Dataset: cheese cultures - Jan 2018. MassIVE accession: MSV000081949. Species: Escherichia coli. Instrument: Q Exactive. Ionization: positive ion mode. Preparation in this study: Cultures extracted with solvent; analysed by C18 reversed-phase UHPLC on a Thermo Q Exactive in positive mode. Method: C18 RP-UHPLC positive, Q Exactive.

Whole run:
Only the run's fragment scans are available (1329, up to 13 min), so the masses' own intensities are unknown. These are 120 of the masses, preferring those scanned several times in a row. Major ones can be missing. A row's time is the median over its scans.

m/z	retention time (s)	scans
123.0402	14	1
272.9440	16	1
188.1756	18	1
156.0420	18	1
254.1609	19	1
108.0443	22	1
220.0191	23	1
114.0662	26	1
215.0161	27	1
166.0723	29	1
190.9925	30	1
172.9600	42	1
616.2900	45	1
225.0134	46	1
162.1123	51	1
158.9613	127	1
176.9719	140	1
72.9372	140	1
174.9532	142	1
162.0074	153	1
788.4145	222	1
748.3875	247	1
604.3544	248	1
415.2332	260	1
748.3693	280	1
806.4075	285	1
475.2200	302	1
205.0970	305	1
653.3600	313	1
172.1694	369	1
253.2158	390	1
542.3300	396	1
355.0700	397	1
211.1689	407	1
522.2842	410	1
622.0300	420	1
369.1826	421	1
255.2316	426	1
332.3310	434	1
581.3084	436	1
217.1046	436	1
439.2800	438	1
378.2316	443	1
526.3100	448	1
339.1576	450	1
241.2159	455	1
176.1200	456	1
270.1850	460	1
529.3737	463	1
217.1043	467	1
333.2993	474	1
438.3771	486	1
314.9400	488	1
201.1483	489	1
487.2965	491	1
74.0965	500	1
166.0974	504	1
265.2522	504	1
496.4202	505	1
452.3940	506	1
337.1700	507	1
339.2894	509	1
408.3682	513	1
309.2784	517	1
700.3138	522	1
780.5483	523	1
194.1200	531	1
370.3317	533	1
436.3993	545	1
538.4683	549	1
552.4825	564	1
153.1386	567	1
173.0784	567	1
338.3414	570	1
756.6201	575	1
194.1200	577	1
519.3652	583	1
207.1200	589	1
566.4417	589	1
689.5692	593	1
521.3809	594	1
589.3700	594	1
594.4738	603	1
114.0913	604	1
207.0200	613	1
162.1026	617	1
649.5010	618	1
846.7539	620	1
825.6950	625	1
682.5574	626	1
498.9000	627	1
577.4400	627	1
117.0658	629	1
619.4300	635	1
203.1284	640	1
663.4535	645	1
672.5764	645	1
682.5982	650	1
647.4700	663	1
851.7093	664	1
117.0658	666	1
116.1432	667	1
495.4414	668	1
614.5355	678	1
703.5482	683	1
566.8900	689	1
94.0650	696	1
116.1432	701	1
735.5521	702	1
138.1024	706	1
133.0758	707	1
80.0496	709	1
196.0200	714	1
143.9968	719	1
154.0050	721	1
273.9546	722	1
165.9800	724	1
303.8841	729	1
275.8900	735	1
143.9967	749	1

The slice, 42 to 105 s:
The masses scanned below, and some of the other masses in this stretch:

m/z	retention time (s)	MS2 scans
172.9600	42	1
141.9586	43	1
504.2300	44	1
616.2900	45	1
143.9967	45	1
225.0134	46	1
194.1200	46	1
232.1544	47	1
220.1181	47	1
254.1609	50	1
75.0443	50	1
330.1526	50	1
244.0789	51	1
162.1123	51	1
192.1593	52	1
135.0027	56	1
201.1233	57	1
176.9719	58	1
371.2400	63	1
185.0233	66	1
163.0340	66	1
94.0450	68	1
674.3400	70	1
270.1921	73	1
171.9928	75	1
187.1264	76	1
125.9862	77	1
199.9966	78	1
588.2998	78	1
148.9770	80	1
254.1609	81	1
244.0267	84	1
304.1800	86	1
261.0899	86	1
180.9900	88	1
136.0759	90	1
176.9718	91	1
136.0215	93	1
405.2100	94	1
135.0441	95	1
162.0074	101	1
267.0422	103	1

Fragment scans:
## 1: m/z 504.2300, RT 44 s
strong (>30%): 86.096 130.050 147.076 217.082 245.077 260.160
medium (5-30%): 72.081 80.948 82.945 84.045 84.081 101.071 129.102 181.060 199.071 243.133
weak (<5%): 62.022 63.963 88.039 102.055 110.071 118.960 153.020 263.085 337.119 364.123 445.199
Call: C20H34N5O10+; most likely C20H33N5O10 as [M+H]+. No structure assigned.
Candidates for C20H33N5O10 [M+H]+, with the chance of each: CC(C)CC(NC(=O)C(CCC(=O)O)NC(=O)C(N)CC(=O)O)C(=O)NC(CCC(N)=O)C(=O)O (in silico), p=0.11; CCC(C)C(NC(=O)C(CCC(=O)O)NC(=O)C(N)CC(=O)O)C(=O)NC(CCC(N)=O)C(=O)O (in silico), p=0.03; other, p=0.86
Fragment ions: 72.081 C4H10N+; 84.045 C4H6NO+; 84.081 C5H10N+; 86.096 C5H12N+; 88.039 C3H6NO2+; 101.071 C4H9N2O+; 110.071 C5H8N3+; 129.102 C6H13N2O+; 130.050 C5H8NO3+; 147.076 C5H11N2O3+; 181.060 C8H9N2O3+; 199.071 C8H11N2O4+; 217.082 C8H13N2O5+; 243.133 C11H19N2O4+; 245.077 C9H13N2O6+; 260.160 C11H22N3O4+; 364.123 C14H22NO10+

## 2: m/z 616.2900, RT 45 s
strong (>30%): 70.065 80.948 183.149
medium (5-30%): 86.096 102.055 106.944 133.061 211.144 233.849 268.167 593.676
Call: Small ions: 102.055 C4H8NO2+, 86.096 C5H12N+, 70.065 C4H8N+. Often a marker: 70.065 (proline immonium); isomers are possible.

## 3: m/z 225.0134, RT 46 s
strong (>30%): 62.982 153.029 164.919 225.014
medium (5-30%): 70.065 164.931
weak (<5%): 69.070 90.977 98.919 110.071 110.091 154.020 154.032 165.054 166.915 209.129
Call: Reads as inorganic or metal-containing ion.

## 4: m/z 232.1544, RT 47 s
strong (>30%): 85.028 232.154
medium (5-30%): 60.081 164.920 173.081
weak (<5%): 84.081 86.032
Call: CAR 4:0, C11H21NO4, [M+H]+ (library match).
Fragment ions: 60.081 C3H10N+; 85.028 C4H5O2+; 173.081 C8H13O4+ (C3H9N lost); 232.154 precursor

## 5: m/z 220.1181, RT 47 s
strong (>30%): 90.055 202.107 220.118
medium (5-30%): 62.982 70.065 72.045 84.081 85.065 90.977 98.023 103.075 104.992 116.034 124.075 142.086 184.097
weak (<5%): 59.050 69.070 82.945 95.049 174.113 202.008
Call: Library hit: pantothenic acid; C9H17NO5; [M+H]+; CC(C)(CO)C(O)C(=O)NCCC(=O)O.
Fragment ions: 59.050 C3H7O+; 69.070 C5H9+; 72.045 C3H6NO+; 85.065 C5H9O+; 90.055 C3H8NO2+; 95.049 C6H7O+; 98.023 C4H4NO2+; 103.075 C5H11O2+ (*C(O)C(C)(C)CO); 116.034 C4H6NO3+ (*C(=O)NCCC(=O)O); 124.075 C7H10NO+; 142.086 C7H12NO2+ (C2H6O3 lost); 174.113 C8H16NO3+ (CH2O2 lost); 184.097 C9H14NO3+ (2 H2O lost); 202.107 C9H16NO4+ (H2O lost); 220.118 precursor

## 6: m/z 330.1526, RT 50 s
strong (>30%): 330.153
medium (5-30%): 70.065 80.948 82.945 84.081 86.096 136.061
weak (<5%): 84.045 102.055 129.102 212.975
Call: Small ions: 102.055 C4H8NO2+, 86.096 C5H12N+, 84.081 C5H10N+, 84.045 C4H6NO+, 70.065 C4H8N+. Often a marker: 86.096 (leucine or isoleucine immonium), 84.081 (lysine or pipecolate immonium), 84.045 (glutamate or glutamine fragment); isomers are possible.

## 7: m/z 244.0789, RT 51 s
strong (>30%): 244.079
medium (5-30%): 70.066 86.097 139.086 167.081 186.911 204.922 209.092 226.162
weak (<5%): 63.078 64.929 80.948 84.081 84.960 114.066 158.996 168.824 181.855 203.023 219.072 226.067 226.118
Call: Small ions: 114.066 C4H8N3O+, 86.097 C5H12N+, 84.081 C5H10N+, 70.066 C4H8N+. Often a marker: 86.097 (leucine or isoleucine immonium), 84.081 (lysine or pipecolate immonium), 70.066 (proline immonium); isomers are possible.

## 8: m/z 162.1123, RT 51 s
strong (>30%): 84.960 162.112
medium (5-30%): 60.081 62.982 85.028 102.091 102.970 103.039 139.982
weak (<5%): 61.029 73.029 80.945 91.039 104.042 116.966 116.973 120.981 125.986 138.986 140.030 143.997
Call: The ion is C7H16NO3+.

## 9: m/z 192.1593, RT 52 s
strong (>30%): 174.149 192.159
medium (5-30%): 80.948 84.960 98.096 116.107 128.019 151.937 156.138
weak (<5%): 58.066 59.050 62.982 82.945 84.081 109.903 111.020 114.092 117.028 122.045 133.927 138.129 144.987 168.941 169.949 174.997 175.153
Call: Likely Triisopropanolamine, CC(O)CN(CC(C)O)CC(C)O (C9H21NO3, [M+H]+).
Candidates for C9H21NO3 [M+H]+, with the chance of each: Triisopropanolamine, CC(O)CN(CC(C)O)CC(C)O, p=0.88; other, p=0.12
Fragment ions: 98.096 C6H12N+; 116.107 C6H14NO+ (C3H8O2 lost); 156.138 C9H18NO+ (2 H2O lost); 174.149 C9H20NO2+ (H2O lost); 192.159 precursor

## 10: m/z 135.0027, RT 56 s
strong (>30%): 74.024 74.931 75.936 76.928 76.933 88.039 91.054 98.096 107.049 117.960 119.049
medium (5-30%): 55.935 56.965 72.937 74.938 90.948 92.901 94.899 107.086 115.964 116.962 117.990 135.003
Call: Not annotated.

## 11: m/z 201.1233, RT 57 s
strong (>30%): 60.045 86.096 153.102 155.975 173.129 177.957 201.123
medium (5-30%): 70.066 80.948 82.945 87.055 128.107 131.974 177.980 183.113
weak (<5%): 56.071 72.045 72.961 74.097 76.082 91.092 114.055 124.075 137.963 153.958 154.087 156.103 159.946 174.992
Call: The ion is C9H17N2O3+.
Candidates for C9H16N2O3 [M+H]+, with the chance of each: Cyclo-(Ile-Ser), CCC(C)C1NC(=O)C(CO)NC1=O, p=0.16; CC(C)CC1N=C(O)C(CO)N=C1O, p=0.13; other, p=0.71
Fragment ions: 60.045 C2H6NO+; 70.066 C4H8N+; 86.096 C5H12N+; 87.055 C3H7N2O+; 128.107 C7H14NO+ (C2H3NO2 lost); 153.102 C8H13N2O+ (CH4O2 lost); 156.103 C8H14NO2+ (CH3NO lost); 173.129 C8H17N2O2+ (CO lost); 183.113 C9H15N2O2+ (H2O lost); 201.123 precursor

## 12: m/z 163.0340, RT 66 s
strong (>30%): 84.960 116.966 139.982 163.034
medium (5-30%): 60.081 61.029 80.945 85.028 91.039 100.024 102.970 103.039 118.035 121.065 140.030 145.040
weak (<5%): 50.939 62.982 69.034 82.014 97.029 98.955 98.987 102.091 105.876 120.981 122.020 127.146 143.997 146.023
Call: Reads as inorganic or metal-containing ion.

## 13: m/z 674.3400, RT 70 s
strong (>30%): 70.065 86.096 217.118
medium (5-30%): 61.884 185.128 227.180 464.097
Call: Small ions: 86.096 C5H12N+, 70.065 C4H8N+. Often a marker: 86.096 (leucine or isoleucine immonium), 70.065 (proline immonium); isomers are possible.

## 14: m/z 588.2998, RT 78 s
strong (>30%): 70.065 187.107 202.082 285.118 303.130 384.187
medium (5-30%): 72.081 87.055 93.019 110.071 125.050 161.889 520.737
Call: Small ions: 110.071 C5H8N3+, 87.055 C3H7N2O+, 72.081 C4H10N+, 70.065 C4H8N+. Often a marker: 70.065 (proline immonium); isomers are possible.

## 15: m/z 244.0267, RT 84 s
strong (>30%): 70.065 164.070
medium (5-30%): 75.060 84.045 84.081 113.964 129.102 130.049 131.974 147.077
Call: Losses from the precursor: SO3 to 164.070. Formula candidates: C9H10NO5S+ 0.80. Top candidate: [M+H]+ of C9H9NO5S. Assuming C9H10NO5S+: assigned product ions: 164.070 C9H10NO2+, 130.049 C5H8NO3+, 113.964 C3NO2S+, 84.045 C4H6NO+.

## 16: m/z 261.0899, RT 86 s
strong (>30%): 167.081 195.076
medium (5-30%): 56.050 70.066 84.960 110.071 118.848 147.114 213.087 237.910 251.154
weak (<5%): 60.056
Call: Ion formula probably C10H17N2O4S+. The call may need more than this one scan.
Fragment ions: 56.050 C3H6N+; 70.066 C4H8N+; 167.081 C8H11N2O2+ (C2H6O2S lost); 195.076 C9H11N2O3+; 213.087 C9H13N2O4+ (CH4S lost)

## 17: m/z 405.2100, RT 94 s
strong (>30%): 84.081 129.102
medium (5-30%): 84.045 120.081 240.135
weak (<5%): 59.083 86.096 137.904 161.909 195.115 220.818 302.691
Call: Small ions: 129.102 C6H13N2O+, 120.081 C8H10N+, 84.081 C5H10N+, 84.045 C4H6NO+. Often a marker: 120.081 (phenylalanine immonium), 84.081 (lysine or pipecolate immonium); isomers are possible.

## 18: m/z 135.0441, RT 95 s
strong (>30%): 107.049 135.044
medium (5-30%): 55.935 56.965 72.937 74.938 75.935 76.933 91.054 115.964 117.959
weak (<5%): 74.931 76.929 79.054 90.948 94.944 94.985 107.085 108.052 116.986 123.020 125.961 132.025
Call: The ion is C8H7O2+.
Fragment ions: 79.054 C6H7+ (C2O2 lost); 91.054 C7H7+ (CO2 lost); 107.049 C7H7O+ (CO lost); 135.044 precursor

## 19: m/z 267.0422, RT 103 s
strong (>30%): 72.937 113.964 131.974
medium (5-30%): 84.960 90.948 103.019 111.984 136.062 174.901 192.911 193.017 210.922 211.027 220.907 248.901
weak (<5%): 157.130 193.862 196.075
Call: Reads as inorganic or metal-containing ion.

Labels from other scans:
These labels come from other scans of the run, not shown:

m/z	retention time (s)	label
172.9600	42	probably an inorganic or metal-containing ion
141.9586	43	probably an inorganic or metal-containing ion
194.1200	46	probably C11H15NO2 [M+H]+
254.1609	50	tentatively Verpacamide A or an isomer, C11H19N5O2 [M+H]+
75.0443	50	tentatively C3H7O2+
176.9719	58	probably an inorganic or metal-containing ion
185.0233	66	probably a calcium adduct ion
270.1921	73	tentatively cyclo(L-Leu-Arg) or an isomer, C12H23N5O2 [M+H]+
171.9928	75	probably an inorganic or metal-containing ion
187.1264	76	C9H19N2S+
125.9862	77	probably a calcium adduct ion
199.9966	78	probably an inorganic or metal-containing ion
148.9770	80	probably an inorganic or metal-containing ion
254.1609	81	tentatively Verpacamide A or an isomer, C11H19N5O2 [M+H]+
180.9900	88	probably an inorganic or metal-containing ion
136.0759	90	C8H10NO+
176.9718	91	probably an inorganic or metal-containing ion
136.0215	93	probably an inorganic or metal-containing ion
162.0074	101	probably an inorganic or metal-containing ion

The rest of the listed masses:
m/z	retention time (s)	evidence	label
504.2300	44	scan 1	probably C20H33N5O10 [M+H]+
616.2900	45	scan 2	no label
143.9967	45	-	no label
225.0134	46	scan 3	probably an inorganic or metal-containing ion
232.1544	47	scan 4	putatively CAR 4:0, C11H21NO4 [M+H]+
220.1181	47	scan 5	putatively pantothenic acid, C9H17NO5 [M+H]+
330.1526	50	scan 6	no label
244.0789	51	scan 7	no label
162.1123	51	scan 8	probably C7H16NO3+
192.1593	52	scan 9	likely Triisopropanolamine, C9H21NO3 [M+H]+, usually a lab contaminant
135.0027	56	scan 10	no label
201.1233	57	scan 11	C9H17N2O3+
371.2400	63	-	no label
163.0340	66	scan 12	probably an inorganic or metal-containing ion
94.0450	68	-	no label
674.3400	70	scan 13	no label
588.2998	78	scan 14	no label
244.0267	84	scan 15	no label
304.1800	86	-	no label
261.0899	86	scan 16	tentatively C10H17N2O4S+
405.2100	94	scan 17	no label
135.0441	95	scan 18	C8H7O2+
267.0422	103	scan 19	probably an inorganic or metal-containing ion